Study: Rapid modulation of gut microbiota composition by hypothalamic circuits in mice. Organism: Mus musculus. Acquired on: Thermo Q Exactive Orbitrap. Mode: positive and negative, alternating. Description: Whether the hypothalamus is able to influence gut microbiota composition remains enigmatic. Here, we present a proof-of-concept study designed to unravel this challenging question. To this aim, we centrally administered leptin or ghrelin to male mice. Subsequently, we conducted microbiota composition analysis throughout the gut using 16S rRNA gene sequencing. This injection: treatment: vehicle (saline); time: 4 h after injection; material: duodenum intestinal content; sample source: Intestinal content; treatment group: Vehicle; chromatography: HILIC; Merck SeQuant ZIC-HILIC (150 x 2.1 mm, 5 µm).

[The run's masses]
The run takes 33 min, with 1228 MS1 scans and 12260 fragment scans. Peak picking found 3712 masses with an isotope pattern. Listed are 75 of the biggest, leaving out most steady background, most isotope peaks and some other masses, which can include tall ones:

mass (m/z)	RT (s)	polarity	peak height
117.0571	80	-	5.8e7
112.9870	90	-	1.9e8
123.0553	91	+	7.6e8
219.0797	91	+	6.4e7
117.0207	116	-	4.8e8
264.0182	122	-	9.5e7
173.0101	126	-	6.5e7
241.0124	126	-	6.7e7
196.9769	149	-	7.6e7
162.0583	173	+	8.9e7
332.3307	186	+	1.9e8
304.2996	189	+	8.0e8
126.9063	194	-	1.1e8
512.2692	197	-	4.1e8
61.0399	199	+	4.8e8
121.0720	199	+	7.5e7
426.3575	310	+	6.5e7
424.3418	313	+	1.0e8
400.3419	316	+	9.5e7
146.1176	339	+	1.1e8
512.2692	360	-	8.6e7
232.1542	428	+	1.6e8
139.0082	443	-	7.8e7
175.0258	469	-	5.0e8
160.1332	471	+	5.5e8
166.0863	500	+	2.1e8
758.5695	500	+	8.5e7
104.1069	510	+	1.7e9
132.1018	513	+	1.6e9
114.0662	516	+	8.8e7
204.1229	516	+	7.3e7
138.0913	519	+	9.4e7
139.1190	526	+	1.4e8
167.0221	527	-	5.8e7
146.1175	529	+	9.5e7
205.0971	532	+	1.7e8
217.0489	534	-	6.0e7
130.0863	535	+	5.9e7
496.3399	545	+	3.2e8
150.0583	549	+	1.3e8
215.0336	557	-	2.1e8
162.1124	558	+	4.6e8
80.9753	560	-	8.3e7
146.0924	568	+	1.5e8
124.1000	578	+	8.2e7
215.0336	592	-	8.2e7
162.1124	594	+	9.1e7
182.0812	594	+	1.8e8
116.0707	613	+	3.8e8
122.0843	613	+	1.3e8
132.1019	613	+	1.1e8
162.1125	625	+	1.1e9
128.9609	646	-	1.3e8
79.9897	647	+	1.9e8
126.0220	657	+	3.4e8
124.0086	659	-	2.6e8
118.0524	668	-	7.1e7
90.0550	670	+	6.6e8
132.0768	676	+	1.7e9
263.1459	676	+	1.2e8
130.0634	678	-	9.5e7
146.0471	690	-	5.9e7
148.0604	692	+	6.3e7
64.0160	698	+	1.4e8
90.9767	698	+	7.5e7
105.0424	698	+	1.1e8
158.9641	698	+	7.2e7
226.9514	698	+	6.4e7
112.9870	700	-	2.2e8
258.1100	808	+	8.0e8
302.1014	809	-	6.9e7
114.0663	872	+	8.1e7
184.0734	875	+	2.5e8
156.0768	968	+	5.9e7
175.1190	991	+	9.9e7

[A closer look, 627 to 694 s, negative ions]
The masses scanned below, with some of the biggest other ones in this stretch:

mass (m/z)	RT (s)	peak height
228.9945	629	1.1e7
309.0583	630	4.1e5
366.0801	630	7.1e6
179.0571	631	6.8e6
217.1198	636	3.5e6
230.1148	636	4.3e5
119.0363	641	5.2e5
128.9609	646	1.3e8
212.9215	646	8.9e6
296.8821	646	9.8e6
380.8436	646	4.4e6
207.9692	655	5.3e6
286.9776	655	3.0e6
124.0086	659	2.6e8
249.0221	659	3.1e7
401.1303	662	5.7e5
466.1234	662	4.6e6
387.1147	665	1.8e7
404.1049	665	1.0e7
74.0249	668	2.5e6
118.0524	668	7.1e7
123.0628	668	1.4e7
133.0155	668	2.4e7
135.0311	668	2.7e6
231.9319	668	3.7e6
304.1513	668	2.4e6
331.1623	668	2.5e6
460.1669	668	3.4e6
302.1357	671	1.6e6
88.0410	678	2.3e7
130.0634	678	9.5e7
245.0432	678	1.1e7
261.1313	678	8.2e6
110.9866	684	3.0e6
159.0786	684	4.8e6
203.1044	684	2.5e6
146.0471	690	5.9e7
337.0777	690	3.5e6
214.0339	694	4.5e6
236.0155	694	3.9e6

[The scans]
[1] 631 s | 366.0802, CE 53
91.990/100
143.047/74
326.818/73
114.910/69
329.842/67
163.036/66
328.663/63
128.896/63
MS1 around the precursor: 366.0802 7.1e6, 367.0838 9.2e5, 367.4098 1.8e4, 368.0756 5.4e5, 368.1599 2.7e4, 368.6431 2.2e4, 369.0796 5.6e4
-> Likely inorganic or metal-containing ion.

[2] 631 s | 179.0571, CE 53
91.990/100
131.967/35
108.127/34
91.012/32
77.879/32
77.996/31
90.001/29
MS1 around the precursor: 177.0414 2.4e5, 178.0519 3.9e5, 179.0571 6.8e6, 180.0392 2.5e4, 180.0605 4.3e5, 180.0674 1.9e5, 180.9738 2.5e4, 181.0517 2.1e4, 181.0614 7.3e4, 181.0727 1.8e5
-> Ion formula probably C7H7N4O2-. A better scan would help confirm this. Some main peaks are unassigned, so the spectrum may be mixed.

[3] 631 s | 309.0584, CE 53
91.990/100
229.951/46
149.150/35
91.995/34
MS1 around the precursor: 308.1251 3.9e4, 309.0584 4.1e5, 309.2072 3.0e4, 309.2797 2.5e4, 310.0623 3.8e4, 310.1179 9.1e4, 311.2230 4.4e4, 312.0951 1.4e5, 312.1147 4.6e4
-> The ion is C10H17N2O5S2-. A better scan would help confirm this.

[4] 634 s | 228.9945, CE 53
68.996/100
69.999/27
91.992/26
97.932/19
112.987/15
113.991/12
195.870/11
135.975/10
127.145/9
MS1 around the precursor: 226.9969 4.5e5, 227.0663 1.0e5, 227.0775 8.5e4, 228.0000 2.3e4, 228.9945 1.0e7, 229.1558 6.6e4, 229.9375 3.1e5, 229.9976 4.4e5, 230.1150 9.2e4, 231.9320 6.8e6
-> Ion formula probably C4H3F6O4-. This ion alone may not settle the call.
Peak assignments: m/z 68.996 CF3-

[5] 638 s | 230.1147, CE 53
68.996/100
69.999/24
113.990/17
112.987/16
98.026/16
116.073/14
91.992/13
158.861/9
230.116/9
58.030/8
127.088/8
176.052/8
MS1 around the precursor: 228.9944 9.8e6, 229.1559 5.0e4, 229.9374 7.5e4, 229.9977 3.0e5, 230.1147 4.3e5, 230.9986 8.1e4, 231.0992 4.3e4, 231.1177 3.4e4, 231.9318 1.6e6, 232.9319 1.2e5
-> Low-mass fragments fit 127.088 C6H11N2O-, 58.030 C2H4NO-.

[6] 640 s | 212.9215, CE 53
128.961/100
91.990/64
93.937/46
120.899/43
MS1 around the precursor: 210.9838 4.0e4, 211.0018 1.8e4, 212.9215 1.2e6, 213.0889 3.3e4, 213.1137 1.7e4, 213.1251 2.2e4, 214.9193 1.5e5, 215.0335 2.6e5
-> Likely inorganic or metal-containing ion.

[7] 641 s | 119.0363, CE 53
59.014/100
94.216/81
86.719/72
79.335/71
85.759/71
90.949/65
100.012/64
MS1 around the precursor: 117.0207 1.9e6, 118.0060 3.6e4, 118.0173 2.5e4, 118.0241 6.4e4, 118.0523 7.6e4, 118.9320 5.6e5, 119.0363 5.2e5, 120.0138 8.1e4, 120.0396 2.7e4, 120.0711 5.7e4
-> Ion formula probably C5H3N4-. Some main peaks are unassigned, so the spectrum may be mixed. The spectrum may be mixed.

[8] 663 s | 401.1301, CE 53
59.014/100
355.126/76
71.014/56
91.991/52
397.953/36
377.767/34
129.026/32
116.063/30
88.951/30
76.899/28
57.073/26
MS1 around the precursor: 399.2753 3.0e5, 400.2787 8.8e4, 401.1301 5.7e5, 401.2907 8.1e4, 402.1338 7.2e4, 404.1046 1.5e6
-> The ion is C14H25O13-.

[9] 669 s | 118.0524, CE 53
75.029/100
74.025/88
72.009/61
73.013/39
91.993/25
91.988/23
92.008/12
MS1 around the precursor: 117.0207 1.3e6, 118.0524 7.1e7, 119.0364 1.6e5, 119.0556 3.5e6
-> Low-mass fragments fit 74.025 C2H4NO2-, 72.009 C2H2NO2-. Possible markers: 74.025 (glycinate).

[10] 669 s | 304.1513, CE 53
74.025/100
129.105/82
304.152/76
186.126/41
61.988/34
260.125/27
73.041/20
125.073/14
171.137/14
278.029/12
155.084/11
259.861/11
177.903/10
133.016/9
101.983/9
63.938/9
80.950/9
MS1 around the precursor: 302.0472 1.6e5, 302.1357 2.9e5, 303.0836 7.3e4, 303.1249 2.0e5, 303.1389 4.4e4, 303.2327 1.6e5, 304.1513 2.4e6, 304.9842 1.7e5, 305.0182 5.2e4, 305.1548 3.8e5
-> The ion is C12H22N3O6-.
Peak assignments: m/z 73.041 C2H5N2O-; m/z 74.025 C2H4NO2-; m/z 101.983 C2NO4-; m/z 125.073 C6H9N2O-; m/z 186.126 C8H16N3O2-; m/z 260.125 C10H18N3O5- loss of C2H4O; m/z 304.152 precursor

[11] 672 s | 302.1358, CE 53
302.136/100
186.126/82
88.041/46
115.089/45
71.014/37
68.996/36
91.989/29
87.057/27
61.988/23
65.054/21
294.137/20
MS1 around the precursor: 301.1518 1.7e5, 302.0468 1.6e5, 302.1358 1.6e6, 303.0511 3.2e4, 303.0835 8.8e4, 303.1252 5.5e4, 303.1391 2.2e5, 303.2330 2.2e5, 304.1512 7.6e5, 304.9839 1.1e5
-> The ion is C12H20N3O6-.
Peak assignments: m/z 71.014 C3H3O2-; m/z 87.057 C3H7N2O-; m/z 88.041 C3H6NO2-; m/z 302.136 precursor

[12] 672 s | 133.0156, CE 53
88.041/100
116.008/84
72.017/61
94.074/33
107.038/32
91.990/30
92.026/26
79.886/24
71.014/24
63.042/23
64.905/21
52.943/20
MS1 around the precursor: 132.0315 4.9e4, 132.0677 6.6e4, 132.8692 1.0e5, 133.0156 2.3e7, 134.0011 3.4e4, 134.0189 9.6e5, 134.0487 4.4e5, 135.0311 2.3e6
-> Ion formula probably C5HN4O-. A better scan would help confirm this. Some main peaks are unassigned, so the spectrum may be mixed.

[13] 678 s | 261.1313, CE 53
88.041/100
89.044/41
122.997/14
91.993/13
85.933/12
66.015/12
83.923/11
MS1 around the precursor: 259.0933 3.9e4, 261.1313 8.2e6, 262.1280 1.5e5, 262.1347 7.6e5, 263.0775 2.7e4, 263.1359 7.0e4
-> Ion formula probably C8H17N6O4-. A better scan would help confirm this.
Peak assignments: m/z 88.041 C3H6NO2-

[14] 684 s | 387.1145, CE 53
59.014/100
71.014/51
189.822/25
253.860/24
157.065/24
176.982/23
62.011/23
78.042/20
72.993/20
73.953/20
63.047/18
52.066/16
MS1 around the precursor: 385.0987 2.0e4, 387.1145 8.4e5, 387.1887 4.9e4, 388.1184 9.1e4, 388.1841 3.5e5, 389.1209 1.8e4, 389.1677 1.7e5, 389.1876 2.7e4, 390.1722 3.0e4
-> Ion formula probably C13H23O13-.
Peak assignments: m/z 59.014 C2H3O2-; m/z 71.014 C3H3O2-; m/z 72.993 C2HO3-; m/z 157.065 C11H9O-

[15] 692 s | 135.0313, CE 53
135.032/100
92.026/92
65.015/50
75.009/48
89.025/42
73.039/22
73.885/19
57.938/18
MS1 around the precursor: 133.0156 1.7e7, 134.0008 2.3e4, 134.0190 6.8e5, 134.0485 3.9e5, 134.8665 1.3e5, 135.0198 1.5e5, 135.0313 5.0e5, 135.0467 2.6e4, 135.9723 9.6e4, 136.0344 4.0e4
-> The ion is C5H3N4O-.

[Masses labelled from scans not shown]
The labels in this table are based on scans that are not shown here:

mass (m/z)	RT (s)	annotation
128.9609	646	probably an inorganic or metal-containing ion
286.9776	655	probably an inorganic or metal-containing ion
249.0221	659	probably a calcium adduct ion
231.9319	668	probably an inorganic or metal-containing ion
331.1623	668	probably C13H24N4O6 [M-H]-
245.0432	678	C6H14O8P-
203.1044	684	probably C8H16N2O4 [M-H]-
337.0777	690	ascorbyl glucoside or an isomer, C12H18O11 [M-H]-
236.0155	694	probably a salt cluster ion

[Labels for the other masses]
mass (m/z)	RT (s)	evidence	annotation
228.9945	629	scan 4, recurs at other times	tentatively C4H3F6O4- (perhaps background, or a peak's tail)
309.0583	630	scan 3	probably C10H17N2O5S2-
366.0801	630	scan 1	probably an inorganic or metal-containing ion
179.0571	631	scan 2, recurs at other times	tentatively C7H7N4O2- (the spectrum may be mixed) (perhaps background, or a peak's tail)
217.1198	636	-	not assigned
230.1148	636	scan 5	not assigned
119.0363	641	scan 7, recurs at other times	tentatively C5H3N4- (the spectrum may be mixed) (perhaps background, or a peak's tail)
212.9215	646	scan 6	probably an inorganic or metal-containing ion
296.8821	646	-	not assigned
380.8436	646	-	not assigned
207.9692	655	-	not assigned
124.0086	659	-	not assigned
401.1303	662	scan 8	probably C14H25O13-
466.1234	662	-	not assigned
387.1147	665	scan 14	tentatively C13H23O13-
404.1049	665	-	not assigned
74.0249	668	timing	probably an in-source fragment of the molecule that gives 304.1513 (C12H22N3O6-)
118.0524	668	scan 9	not assigned
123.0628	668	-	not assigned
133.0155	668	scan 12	tentatively C5HN4O- (the spectrum may be mixed)
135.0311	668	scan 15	probably C5H3N4O-
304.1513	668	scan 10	C12H22N3O6-
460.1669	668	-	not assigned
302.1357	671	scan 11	C12H20N3O6-
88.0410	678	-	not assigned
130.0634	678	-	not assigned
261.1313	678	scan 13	tentatively C8H17N6O4-
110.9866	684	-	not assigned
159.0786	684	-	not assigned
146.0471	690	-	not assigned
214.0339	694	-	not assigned